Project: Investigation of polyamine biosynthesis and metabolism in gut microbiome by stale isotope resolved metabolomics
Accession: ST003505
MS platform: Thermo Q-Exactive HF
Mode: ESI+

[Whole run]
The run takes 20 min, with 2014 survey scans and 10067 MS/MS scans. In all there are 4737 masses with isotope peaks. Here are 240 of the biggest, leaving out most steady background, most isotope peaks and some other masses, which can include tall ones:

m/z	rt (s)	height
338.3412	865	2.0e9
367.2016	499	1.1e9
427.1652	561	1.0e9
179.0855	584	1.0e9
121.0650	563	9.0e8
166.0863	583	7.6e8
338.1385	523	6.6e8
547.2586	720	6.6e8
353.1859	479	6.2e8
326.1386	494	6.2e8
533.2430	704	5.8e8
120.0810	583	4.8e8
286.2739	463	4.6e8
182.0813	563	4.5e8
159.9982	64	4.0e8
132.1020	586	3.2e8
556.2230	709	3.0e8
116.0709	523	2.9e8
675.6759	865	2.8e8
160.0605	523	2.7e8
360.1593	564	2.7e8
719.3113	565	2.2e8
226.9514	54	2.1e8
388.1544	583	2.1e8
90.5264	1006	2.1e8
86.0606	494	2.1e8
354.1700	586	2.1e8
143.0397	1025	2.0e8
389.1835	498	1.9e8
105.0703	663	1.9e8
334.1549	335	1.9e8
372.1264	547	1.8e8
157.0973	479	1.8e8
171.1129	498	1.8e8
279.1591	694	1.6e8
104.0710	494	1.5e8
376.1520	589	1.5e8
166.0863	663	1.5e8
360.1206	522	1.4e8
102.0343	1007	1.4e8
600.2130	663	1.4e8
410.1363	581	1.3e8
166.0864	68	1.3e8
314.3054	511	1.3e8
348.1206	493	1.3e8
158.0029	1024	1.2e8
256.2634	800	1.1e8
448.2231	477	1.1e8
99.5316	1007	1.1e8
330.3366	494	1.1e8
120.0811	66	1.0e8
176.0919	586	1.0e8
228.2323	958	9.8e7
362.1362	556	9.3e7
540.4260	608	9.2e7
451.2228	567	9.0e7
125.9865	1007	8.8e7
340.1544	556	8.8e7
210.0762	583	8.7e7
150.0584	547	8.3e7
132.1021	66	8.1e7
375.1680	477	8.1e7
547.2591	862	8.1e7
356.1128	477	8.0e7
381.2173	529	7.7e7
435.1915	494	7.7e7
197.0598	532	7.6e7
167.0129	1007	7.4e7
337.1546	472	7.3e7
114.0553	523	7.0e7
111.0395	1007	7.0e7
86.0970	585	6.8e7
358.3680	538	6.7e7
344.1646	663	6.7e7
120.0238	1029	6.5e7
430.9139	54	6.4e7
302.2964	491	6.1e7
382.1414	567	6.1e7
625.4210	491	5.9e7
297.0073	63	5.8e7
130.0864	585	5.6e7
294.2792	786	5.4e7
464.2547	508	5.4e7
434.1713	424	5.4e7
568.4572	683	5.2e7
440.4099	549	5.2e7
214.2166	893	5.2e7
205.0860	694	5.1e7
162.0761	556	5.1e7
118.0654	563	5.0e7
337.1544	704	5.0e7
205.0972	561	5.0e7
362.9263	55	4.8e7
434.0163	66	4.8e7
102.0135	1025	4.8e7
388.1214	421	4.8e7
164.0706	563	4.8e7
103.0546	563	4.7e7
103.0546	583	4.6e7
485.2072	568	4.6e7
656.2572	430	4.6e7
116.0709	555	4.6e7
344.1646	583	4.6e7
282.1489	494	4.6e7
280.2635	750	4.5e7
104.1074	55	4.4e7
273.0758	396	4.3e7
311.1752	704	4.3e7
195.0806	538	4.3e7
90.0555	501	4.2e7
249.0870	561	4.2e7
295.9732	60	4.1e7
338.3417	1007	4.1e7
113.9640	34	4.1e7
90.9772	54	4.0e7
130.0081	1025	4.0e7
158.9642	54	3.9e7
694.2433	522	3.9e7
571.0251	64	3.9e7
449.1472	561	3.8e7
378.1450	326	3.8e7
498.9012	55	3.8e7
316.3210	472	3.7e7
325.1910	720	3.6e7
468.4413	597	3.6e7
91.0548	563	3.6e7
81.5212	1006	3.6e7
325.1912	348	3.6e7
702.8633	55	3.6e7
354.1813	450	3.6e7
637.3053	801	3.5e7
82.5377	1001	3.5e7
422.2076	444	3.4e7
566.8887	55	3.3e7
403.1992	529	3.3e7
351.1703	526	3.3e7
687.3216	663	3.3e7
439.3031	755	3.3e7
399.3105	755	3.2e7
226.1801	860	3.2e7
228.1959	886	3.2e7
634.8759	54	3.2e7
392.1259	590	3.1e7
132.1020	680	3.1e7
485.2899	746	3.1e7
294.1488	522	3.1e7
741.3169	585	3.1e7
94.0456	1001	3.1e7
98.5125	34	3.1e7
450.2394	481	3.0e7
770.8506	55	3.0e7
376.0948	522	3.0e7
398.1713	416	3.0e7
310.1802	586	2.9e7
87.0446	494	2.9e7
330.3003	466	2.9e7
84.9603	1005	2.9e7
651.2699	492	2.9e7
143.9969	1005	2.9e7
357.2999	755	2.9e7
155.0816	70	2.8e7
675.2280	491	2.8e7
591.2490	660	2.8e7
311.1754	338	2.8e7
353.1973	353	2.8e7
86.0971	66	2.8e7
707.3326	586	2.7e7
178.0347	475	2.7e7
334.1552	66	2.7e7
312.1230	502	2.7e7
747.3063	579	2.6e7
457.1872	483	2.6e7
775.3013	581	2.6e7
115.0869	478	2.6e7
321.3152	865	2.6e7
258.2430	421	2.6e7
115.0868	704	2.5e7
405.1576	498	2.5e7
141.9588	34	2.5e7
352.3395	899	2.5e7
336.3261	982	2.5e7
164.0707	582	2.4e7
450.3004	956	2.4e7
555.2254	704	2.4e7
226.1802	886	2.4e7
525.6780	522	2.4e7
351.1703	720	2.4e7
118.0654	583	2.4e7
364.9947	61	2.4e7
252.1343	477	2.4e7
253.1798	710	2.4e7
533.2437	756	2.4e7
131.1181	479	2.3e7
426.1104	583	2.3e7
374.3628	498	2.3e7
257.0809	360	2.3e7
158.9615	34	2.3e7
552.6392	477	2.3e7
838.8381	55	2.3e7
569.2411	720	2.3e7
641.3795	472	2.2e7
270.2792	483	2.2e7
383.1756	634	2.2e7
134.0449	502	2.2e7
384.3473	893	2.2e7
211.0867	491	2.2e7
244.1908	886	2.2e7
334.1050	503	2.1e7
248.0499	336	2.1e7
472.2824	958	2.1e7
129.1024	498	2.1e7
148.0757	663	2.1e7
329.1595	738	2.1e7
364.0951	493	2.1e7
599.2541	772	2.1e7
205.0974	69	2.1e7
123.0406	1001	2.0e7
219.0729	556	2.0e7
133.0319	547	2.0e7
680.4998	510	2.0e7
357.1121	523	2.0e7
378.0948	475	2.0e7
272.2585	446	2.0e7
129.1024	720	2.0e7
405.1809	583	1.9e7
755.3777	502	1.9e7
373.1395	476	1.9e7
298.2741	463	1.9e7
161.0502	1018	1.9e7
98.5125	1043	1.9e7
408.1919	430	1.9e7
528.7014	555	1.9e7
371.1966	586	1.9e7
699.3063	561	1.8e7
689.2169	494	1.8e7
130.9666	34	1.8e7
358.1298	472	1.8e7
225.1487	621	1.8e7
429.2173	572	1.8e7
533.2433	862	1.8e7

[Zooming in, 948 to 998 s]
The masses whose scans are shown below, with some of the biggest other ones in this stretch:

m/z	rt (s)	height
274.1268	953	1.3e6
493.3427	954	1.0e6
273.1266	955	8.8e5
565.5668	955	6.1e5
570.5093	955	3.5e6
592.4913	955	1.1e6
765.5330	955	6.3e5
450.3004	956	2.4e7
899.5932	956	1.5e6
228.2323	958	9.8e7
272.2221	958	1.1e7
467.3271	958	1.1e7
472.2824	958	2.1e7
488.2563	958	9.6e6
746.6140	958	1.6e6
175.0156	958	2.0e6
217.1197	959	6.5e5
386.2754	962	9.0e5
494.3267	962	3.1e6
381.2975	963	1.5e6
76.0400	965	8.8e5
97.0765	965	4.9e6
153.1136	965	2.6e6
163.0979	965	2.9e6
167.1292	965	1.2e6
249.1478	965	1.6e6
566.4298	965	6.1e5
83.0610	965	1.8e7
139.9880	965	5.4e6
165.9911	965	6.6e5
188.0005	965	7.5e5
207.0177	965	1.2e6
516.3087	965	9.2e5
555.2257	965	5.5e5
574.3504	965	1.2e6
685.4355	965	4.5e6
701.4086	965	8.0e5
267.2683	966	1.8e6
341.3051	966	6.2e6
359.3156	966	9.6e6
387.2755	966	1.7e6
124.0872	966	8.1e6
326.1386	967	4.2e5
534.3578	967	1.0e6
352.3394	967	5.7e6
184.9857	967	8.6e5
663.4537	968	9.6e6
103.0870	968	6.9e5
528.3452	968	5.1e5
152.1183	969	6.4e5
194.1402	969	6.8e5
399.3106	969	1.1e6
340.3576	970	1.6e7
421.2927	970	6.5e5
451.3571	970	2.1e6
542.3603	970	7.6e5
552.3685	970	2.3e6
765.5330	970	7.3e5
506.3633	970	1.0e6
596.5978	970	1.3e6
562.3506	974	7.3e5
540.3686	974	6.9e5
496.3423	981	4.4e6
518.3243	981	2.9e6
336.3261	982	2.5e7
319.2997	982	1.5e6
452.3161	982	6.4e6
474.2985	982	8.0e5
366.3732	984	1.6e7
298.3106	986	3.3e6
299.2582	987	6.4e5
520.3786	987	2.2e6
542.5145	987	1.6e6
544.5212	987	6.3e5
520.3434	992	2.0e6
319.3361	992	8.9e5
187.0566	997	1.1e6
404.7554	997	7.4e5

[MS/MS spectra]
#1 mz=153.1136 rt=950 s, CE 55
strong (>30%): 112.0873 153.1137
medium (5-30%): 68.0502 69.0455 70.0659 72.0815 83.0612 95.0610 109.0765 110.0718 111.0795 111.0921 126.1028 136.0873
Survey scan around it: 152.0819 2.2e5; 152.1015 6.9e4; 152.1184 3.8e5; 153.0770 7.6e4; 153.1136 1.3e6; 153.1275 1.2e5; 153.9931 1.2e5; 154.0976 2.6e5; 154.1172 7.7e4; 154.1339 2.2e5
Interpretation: Ion formula C7H13N4+; adduct and structure open. Estimated probability 0.99.
Annotated peaks: m/z 68.0502 C4H6N+ (C3H7N3 lost) | m/z 69.0455 C3H5N2+ (C4H8N2 lost) | m/z 70.0659 C4H8N+ (C3H5N3 lost) | m/z 72.0815 C4H10N+ (C3H3N3 lost) | m/z 83.0612 C4H7N2+ (C3H6N2 lost) | m/z 95.0610 C5H7N2+ (C2H6N2 lost) | m/z 109.0765 C6H9N2+ (CH4N2 lost) | m/z 110.0718 C5H8N3+ (C2H5N lost) | m/z 111.0921 C6H11N2+ (CH2N2 lost) | m/z 112.0873 C5H10N3+ (C2H3N lost) | m/z 126.1028 C6H12N3+ (HCN lost) | m/z 136.0873 C7H10N3+ (NH3 lost) | m/z 153.1137 precursor

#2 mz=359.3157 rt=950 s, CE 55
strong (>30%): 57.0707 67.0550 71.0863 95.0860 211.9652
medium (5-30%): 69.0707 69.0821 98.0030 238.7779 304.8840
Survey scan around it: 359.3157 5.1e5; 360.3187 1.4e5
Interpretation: Ion formula C21H43O4+; adduct and structure open. Estimated probability 1.00.
Annotated peaks: m/z 57.0707 C4H9+ | m/z 67.0550 C5H7+ | m/z 69.0707 C5H9+ | m/z 71.0863 C5H11+ | m/z 95.0860 C7H11+

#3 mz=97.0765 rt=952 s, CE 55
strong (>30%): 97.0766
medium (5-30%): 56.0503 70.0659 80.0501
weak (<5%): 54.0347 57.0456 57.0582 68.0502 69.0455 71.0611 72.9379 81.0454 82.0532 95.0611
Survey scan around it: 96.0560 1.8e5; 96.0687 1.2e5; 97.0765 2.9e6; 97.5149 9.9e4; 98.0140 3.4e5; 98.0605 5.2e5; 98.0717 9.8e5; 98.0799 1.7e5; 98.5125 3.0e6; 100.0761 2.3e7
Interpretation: Ion formula C5H9N2+; adduct and structure open. Estimated probability 1.00.
Annotated peaks: m/z 54.0347 C3H4N+ (C2H5N lost) | m/z 56.0503 C3H6N+ (C2H3N lost) | m/z 57.0456 C2H5N2+ (C3H4 lost) | m/z 68.0502 C4H6N+ (CH3N lost) | m/z 69.0455 C3H5N2+ (C2H4 lost) | m/z 70.0659 C4H8N+ (HCN lost) | m/z 71.0611 C3H7N2+ (C2H2 lost) | m/z 80.0501 C5H6N+ (NH3 lost) | m/z 81.0454 C4H5N2+ (CH4 lost) | m/z 97.0766 precursor

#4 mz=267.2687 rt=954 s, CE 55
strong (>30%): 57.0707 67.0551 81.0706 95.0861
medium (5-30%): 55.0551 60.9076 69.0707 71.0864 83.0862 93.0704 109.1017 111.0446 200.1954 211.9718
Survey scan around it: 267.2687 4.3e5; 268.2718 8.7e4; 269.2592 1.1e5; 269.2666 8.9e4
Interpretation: Ion formula C18H35O+; adduct and structure open. Estimated probability 1.00. Class: Fatty Acyls.
Annotated peaks: m/z 55.0551 C4H7+ | m/z 57.0707 C4H9+ | m/z 67.0551 C5H7+ | m/z 69.0707 C5H9+ | m/z 71.0864 C5H11+ | m/z 81.0706 C6H9+ | m/z 83.0862 C6H11+ | m/z 93.0704 C7H9+ | m/z 95.0861 C7H11+ | m/z 109.1017 C8H13+

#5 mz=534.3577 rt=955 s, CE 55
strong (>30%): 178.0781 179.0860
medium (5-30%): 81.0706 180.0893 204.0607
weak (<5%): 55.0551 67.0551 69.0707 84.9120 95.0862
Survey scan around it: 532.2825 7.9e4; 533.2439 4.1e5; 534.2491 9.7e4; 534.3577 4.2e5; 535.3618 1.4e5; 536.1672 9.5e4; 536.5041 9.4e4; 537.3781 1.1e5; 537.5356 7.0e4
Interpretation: Tentative composition C34H48NO4+. Estimated probability 0.51.
Annotated peaks: m/z 81.0706 C6H9+ | m/z 95.0862 C7H11+ | m/z 178.0781 C14H10+• | m/z 179.0860 C14H11+

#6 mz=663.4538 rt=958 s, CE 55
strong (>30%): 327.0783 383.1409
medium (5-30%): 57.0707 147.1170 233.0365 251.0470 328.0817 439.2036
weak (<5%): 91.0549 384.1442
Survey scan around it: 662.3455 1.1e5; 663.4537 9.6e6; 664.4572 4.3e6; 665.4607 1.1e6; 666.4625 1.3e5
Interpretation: C42H64O4P+; most likely C42H63O4P as [M+H]+. No structure assigned.

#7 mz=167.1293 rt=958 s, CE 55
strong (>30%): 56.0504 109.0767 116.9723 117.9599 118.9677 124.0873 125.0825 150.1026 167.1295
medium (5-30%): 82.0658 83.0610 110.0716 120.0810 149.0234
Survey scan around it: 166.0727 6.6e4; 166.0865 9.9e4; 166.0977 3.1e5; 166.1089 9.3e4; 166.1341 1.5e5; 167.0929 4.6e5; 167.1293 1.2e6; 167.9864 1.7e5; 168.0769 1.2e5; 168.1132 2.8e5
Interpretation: Tentative composition C8H15N4+. Estimated probability 0.81.
Annotated peaks: m/z 56.0504 C3H6N+ | m/z 82.0658 C5H8N+ (C3H7N3 lost) | m/z 83.0610 C4H7N2+ (C4H8N2 lost) | m/z 109.0767 C6H9N2+ (C2H6N2 lost) | m/z 110.0716 C5H8N3+ (C3H7N lost) | m/z 124.0873 C6H10N3+ (C2H5N lost) | m/z 125.0825 C5H9N4+ (C3H6 lost) | m/z 150.1026 C8H12N3+ (NH3 lost) | m/z 167.1295 precursor

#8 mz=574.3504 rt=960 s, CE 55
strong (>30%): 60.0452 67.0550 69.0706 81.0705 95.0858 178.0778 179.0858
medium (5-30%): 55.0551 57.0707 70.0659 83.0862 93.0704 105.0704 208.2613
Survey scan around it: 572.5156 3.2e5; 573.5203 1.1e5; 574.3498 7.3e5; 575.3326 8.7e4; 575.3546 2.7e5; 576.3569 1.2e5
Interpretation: Low-mass fragments fit 105.0704 C8H9+, 95.0858 C7H11+, 93.0704 C7H9+, 83.0862 C6H11+, 81.0705 C6H9+, 70.0659 C4H8N+, 69.0706 C5H9+, 67.0550 C5H7+. Possible markers: 70.0659 (proline immonium).

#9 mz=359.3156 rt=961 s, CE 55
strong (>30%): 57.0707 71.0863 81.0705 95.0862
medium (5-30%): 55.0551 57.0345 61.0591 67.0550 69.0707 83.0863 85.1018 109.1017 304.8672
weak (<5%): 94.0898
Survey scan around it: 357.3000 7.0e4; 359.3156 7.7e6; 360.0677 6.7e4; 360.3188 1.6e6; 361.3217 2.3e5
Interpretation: MG 18:0, C21H42O4, [M+H]+ (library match). Compound class: monoacylglycerol.
Annotated peaks: m/z 55.0551 C4H7+ | m/z 57.0345 C3H5O+ | m/z 57.0707 C4H9+ | m/z 67.0550 C5H7+ | m/z 69.0707 C5H9+ | m/z 71.0863 C5H11+ | m/z 81.0705 C6H9+ | m/z 83.0863 C6H11+ | m/z 85.1018 C6H13+ | m/z 95.0862 C7H11+ | m/z 109.1017 C8H13+

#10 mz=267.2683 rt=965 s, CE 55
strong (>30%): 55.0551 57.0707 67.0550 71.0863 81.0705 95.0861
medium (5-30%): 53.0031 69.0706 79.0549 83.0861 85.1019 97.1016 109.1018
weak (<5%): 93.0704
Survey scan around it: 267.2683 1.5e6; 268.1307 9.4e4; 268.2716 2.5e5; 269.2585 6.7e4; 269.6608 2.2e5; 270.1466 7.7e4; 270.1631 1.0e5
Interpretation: Ion formula C18H35O+; adduct and structure open. Estimated probability 1.00. Class: Fatty Acyls.
Annotated peaks: m/z 55.0551 C4H7+ | m/z 57.0707 C4H9+ | m/z 67.0550 C5H7+ | m/z 69.0706 C5H9+ | m/z 71.0863 C5H11+ | m/z 79.0549 C6H7+ | m/z 81.0705 C6H9+ | m/z 83.0861 C6H11+ | m/z 85.1019 C6H13+ | m/z 93.0704 C7H9+ | m/z 95.0861 C7H11+ | m/z 97.1016 C7H13+ | m/z 109.1018 C8H13+

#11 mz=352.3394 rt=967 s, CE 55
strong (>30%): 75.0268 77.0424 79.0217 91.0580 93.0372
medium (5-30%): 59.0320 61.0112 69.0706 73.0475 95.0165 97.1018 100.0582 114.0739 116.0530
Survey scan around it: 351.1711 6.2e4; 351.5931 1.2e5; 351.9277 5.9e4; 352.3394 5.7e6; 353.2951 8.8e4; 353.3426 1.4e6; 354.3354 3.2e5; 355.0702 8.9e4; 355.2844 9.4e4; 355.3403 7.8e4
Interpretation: Low-mass fragments fit 97.1018 C7H13+, 69.0706 C5H9+.

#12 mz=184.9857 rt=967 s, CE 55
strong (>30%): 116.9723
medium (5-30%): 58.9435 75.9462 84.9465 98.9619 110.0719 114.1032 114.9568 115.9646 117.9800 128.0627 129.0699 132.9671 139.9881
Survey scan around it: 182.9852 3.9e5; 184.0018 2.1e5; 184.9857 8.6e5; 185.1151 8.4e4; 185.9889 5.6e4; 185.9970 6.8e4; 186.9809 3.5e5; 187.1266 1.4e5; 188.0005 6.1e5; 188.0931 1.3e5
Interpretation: Reads as inorganic or metal-containing ion. Estimated probability 0.80.

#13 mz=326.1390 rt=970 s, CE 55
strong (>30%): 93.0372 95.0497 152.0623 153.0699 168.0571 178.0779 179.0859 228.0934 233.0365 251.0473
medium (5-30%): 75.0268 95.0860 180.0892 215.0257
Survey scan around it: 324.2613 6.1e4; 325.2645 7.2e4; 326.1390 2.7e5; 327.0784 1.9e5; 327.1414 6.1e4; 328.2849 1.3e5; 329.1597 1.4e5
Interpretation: Ion formula C19H20NO4+; adduct and structure open. Estimated probability 0.94.
Annotated peaks: m/z 95.0497 C6H7O+ | m/z 95.0860 C7H11+ | m/z 152.0623 C12H8+• | m/z 153.0699 C12H9+ | m/z 168.0571 C12H8O+• | m/z 178.0779 C14H10+• | m/z 179.0859 C14H11+

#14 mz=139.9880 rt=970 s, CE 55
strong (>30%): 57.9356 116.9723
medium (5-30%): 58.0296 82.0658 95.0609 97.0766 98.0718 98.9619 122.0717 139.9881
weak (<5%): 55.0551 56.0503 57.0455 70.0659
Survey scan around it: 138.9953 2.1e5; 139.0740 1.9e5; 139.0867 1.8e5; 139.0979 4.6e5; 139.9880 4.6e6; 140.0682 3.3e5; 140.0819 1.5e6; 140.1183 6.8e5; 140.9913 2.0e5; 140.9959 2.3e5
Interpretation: Unassigned.

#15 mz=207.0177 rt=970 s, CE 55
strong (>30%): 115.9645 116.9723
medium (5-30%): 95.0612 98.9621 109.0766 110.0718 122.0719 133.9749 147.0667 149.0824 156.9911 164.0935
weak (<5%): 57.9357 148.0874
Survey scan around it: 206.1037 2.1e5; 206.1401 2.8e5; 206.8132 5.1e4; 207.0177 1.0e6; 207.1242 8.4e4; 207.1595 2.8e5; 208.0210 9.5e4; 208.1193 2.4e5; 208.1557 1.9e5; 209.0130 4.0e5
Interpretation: Reads as nickel adduct ion (NiC7H9N4+). Estimated probability 0.56.

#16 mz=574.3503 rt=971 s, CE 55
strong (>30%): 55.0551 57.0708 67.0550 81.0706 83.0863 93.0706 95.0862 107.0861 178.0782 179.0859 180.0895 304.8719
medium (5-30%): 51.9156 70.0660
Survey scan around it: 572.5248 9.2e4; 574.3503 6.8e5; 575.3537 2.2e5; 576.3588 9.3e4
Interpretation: Low-mass fragments fit 107.0861 C8H11+, 95.0862 C7H11+, 93.0706 C7H9+, 83.0863 C6H11+, 81.0706 C6H9+, 70.0660 C4H8N+, 67.0550 C5H7+. Possible markers: 70.0660 (proline immonium).

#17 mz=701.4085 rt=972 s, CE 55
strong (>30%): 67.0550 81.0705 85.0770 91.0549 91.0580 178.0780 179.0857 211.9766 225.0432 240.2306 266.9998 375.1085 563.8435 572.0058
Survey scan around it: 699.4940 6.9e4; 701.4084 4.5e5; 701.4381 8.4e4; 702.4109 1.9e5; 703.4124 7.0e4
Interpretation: Tentative composition C42H63KO4P+. This ion alone may not settle the call.

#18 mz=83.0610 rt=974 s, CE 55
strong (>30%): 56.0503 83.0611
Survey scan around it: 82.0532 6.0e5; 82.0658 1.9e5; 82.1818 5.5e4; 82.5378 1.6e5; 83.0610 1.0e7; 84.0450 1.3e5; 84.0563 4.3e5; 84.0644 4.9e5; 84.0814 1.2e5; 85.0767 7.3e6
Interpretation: C4H7N2+; most likely C4H6N2 as [M+H]+. No structure assigned. Estimated probability 0.83.
Annotated peaks: m/z 56.0503 C3H6N+ (HCN lost) | m/z 83.0611 precursor
Ranked candidates for C4H6N2 [M+H]+: Fomepizole, Cc1cn[nH]c1, p=29% | 4-methylimidazole, Cc1cnc[nH]1, p=8% | 1-Methylimidazole, Cn1ccnc1, p=8% | 2-Methylimidazole, Cc1ncc[nH]1, p=4% | something else, p=51%

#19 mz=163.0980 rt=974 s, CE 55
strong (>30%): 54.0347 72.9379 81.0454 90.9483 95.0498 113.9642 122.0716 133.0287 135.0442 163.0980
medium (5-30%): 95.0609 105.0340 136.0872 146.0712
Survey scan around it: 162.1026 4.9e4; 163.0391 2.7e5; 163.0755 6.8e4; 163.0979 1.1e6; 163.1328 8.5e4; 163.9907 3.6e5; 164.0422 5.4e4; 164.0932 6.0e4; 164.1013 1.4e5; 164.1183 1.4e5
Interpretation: Ion formula C8H11N4+; adduct and structure open. Estimated probability 0.99.
Annotated peaks: m/z 54.0347 C3H4N+ | m/z 81.0454 C4H5N2+ (C4H6N2 lost) | m/z 95.0609 C5H7N2+ (C3H4N2 lost) | m/z 122.0716 C6H8N3+ (C2H3N lost) | m/z 136.0872 C7H10N3+ (HCN lost) | m/z 146.0712 C8H8N3+ (NH3 lost) | m/z 163.0980 precursor

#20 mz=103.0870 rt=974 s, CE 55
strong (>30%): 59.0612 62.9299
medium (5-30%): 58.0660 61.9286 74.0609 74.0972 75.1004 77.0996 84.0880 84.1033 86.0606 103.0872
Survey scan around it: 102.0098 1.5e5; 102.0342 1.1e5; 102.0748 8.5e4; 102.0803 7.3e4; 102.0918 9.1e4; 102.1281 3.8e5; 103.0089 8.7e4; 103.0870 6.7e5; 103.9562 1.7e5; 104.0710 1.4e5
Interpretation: Tentative composition C4H11N2O+.

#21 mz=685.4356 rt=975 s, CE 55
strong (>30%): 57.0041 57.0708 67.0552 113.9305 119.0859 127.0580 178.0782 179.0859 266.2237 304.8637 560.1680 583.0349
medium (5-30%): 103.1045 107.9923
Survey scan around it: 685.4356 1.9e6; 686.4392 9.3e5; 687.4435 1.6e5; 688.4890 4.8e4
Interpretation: Tentative composition C42H63NaO4P+. This ion alone may not settle the call. Some main peaks are unassigned, so the spectrum may be mixed.

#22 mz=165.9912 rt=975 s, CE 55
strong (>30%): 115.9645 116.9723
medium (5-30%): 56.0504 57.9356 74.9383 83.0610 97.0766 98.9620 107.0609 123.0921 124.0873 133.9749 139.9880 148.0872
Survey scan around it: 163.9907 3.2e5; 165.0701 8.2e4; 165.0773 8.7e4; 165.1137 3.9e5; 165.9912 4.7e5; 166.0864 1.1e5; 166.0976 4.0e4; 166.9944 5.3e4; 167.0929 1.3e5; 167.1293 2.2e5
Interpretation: Not annotated.

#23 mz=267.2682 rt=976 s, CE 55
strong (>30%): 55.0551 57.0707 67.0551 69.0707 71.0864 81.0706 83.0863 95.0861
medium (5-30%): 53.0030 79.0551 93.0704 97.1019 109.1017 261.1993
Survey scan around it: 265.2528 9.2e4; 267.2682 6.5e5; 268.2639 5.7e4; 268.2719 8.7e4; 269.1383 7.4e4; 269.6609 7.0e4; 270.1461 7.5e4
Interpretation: Ion formula C18H35O+; adduct and structure open. Estimated probability 1.00. Class: Fatty Acyls.
Annotated peaks: m/z 55.0551 C4H7+ | m/z 57.0707 C4H9+ | m/z 67.0551 C5H7+ | m/z 69.0707 C5H9+ | m/z 71.0864 C5H11+ | m/z 79.0551 C6H7+ | m/z 81.0706 C6H9+ | m/z 83.0863 C6H11+ | m/z 93.0704 C7H9+ | m/z 95.0861 C7H11+ | m/z 97.1019 C7H13+ | m/z 109.1017 C8H13+

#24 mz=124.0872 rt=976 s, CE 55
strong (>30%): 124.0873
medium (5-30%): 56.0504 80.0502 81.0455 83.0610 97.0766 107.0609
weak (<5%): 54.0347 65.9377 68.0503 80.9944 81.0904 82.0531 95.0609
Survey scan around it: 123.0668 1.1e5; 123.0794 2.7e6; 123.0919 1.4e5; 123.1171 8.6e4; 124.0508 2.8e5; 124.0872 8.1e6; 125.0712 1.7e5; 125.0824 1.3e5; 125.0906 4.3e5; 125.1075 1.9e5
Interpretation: Ion formula C6H10N3+; adduct and structure open. Estimated probability 1.00.
Annotated peaks: m/z 54.0347 C3H4N+ (C3H6N2 lost) | m/z 56.0504 C3H6N+ (C3H4N2 lost) | m/z 68.0503 C4H6N+ (C2H4N2 lost) | m/z 80.0502 C5H6N+ (CH4N2 lost) | m/z 81.0455 C4H5N2+ (C2H5N lost) | m/z 83.0610 C4H7N2+ (C2H3N lost) | m/z 95.0609 C5H7N2+ (CH3N lost) | m/z 97.0766 C5H9N2+ (HCN lost) | m/z 107.0609 C6H7N2+ (NH3 lost) | m/z 124.0873 precursor

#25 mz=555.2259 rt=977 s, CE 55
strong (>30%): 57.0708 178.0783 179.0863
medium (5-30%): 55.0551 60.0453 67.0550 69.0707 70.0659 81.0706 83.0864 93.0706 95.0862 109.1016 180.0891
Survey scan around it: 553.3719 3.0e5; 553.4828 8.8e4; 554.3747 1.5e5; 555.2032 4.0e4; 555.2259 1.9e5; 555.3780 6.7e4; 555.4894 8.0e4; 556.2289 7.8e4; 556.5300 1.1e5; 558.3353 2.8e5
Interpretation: C34H32N2NaO4+; most likely C34H32N2O4 as [M+Na]+. No structure assigned. This ion alone may not settle the call. Estimated probability 0.87.
Annotated peaks: m/z 55.0551 C4H7+ | m/z 57.0708 C4H9+ | m/z 60.0453 C2H6NO+ | m/z 67.0550 C5H7+ | m/z 69.0707 C5H9+ | m/z 70.0659 C4H8N+ | m/z 81.0706 C6H9+ | m/z 83.0864 C6H11+ | m/z 93.0706 C7H9+ | m/z 95.0862 C7H11+ | m/z 109.1016 C8H13+ | m/z 178.0783 C14H10+• | m/z 179.0863 C14H11+

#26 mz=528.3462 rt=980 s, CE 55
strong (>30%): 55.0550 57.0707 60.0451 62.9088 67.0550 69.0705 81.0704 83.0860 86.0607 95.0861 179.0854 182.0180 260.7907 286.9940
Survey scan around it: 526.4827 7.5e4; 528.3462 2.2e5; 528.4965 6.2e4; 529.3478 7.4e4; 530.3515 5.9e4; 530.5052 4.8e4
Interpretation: Tentative composition C33H47NNaO3+. This ion alone may not settle the call. Estimated probability 0.65.
Annotated peaks: m/z 55.0550 C4H7+ | m/z 57.0707 C4H9+ | m/z 60.0451 C2H6NO+ | m/z 67.0550 C5H7+ | m/z 69.0705 C5H9+ | m/z 81.0704 C6H9+ | m/z 83.0860 C6H11+ | m/z 86.0607 C4H8NO+ | m/z 95.0861 C7H11+

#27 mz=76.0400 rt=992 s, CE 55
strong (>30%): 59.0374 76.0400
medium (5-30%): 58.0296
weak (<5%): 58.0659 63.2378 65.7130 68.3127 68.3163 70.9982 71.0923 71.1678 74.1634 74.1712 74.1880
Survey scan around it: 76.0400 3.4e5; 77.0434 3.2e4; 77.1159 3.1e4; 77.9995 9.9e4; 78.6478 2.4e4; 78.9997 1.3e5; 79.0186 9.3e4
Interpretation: Tentative composition C2H6NO2+. Estimated probability 0.67.
Annotated peaks: m/z 58.0296 C2H4NO+ (H2O lost) | m/z 76.0400 precursor
Ranked candidates for C2H5NO2 [M+H]+: N,N-dihydroxyethenamine, C=CN(O)O, p=11% | Glycine, NCC(=O)O, p=8% | Nitroethane, CC[N+](=O)[O-], p=6% | 2-hydroxyacetamide, NC(=O)CO, p=5% | Acetohydroxamic acid, CC(=O)NO, p=4% | something else, p=66%

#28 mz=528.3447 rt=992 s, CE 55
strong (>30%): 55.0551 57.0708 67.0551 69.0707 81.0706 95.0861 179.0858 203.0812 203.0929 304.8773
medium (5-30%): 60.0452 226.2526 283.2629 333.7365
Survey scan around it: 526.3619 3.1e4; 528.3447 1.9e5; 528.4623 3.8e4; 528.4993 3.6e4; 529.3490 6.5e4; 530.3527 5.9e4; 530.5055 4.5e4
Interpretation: Tentative composition C33H47NNaO3+. This ion alone may not settle the call. Estimated probability 0.71.
Annotated peaks: m/z 55.0551 C4H7+ | m/z 57.0708 C4H9+ | m/z 60.0452 C2H6NO+ | m/z 67.0551 C5H7+ | m/z 69.0707 C5H9+ | m/z 81.0706 C6H9+ | m/z 95.0861 C7H11+ | m/z 179.0858 C14H11+ | m/z 203.0929 C10H14NNaO2+•

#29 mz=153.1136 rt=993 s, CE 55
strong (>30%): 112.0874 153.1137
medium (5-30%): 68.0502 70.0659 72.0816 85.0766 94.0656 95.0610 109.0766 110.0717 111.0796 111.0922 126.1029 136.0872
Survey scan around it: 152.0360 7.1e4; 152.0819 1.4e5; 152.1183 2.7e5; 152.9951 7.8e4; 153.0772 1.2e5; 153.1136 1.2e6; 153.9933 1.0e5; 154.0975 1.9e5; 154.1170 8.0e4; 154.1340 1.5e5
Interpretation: Ion formula C7H13N4+; adduct and structure open. Estimated probability 0.99.
Annotated peaks: m/z 68.0502 C4H6N+ (C3H7N3 lost) | m/z 70.0659 C4H8N+ (C3H5N3 lost) | m/z 72.0816 C4H10N+ (C3H3N3 lost) | m/z 85.0766 C4H9N2+ (C3H4N2 lost) | m/z 94.0656 C6H8N+ (CH5N3 lost) | m/z 95.0610 C5H7N2+ (C2H6N2 lost) | m/z 109.0766 C6H9N2+ (CH4N2 lost) | m/z 110.0717 C5H8N3+ (C2H5N lost) | m/z 111.0922 C6H11N2+ (CH2N2 lost) | m/z 112.0874 C5H10N3+ (C2H3N lost) | m/z 126.1029 C6H12N3+ (HCN lost) | m/z 136.0872 C7H10N3+ (NH3 lost) | m/z 153.1137 precursor

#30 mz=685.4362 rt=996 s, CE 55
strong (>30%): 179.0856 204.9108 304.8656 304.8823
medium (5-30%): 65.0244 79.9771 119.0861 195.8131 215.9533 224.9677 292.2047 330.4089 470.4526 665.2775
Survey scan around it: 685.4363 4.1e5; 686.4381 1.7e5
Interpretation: Ion formula C42H63NaO4P+; adduct and structure open. This ion alone may not settle the call. Some main peaks are unassigned, so the spectrum may be mixed.

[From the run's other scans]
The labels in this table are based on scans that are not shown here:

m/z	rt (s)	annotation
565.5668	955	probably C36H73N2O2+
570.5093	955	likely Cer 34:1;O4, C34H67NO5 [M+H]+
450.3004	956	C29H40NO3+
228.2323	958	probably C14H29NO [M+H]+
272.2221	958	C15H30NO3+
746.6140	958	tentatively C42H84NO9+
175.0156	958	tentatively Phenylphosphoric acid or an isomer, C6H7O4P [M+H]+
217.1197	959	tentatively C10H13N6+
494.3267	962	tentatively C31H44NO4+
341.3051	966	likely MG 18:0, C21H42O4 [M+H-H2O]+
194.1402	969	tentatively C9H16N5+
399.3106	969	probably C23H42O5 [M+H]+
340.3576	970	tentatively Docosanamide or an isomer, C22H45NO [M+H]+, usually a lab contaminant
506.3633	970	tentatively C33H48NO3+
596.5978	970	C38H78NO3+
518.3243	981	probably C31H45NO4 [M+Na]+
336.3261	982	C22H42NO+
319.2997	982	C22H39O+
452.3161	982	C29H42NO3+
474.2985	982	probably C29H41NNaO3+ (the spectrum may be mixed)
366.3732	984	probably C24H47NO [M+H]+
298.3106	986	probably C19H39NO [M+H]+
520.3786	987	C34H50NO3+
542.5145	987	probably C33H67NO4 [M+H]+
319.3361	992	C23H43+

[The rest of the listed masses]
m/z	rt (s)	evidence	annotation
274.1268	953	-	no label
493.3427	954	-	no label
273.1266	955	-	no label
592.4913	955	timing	probably [M+Na]+ of the molecule that gives 570.5093 (likely Cer 34:1;O4)
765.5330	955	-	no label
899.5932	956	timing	probably [2M+H]+ of the molecule that gives 450.3004 (C29H39NO3)
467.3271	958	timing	probably [M+NH4]+ of the molecule that gives 450.3004 (C29H39NO3)
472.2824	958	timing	probably [M+Na]+ of the molecule that gives 450.3004 (C29H39NO3)
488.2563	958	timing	probably [M+K]+ of the molecule that gives 450.3004 (C29H39NO3)
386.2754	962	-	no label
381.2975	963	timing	probably [M+Na]+ of the molecule that gives 359.3156 (putatively MG 18:0)
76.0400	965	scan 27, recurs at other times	tentatively C2H6NO2+ (perhaps background, or a peak's tail)
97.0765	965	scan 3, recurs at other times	C5H9N2+ (perhaps background, or a peak's tail)
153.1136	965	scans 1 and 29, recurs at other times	C7H13N4+ (perhaps background, or a peak's tail)
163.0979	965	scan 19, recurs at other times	C8H11N4+ (perhaps background, or a peak's tail)
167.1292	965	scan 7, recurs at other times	tentatively C8H15N4+ (perhaps background, or a peak's tail)
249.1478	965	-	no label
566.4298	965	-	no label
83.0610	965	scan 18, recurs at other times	probably C4H6N2 [M+H]+ (perhaps background, or a peak's tail)
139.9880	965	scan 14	no label
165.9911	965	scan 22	no label
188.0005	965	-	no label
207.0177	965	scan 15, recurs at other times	probably a nickel adduct ion (perhaps background, or a peak's tail)
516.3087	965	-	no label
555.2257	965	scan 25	probably C34H32N2O4 [M+Na]+
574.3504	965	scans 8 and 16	no label
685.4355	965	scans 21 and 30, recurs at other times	tentatively C42H63NaO4P+ (the spectrum may be mixed) (perhaps background, or a peak's tail)
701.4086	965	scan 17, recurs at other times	tentatively C42H63KO4P+ (perhaps background, or a peak's tail)
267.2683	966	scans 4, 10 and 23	C18H35O+
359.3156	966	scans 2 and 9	putatively MG 18:0, C21H42O4 [M+H]+
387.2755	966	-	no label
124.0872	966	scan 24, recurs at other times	C6H10N3+ (perhaps background, or a peak's tail)
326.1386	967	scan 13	C19H20NO4+
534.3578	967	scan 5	tentatively C34H48NO4+
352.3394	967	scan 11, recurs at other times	no label (perhaps background, or a peak's tail)
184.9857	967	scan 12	probably an inorganic or metal-containing ion
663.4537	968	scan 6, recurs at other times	probably C42H63O4P [M+H]+ (perhaps background, or a peak's tail)
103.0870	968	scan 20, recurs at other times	tentatively C4H11N2O+ (perhaps background, or a peak's tail)
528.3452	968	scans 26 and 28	tentatively C33H47NNaO3+
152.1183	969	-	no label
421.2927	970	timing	probably [M+Na]+ of the molecule that gives 399.3106 (C23H42O5)
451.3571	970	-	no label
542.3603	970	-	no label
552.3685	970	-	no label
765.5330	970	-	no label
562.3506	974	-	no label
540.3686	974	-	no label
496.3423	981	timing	probably [M+H]+ of the molecule that gives 518.3243 (C31H45NO4)
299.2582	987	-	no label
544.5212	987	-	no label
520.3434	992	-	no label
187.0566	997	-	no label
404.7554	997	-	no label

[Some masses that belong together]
- At 955 s, 2 masses probably come from one molecule, likely Cer 34:1;O4 (C34H67NO5): 570.5093 [M+H]+ and 592.4913 [M+Na]+.
- At 956 s, 5 masses probably come from one molecule, C29H39NO3: 450.3004 [M+H]+, 472.2824 [M+Na]+, 467.3271 [M+NH4]+, 488.2563 [M+K]+ and 899.5932 [2M+H]+.
- At 966 s, 2 masses probably come from one molecule, putatively MG 18:0 (C21H42O4): 359.3156 [M+H]+ and 381.2975 [M+Na]+.
- At 969 s, 2 masses probably come from one molecule, C23H42O5: 399.3106 [M+H]+ and 421.2927 [M+Na]+.
- At 981 s, 2 masses probably come from one molecule, C31H45NO4: 518.3243 [M+Na]+ and 496.3423 [M+H]+.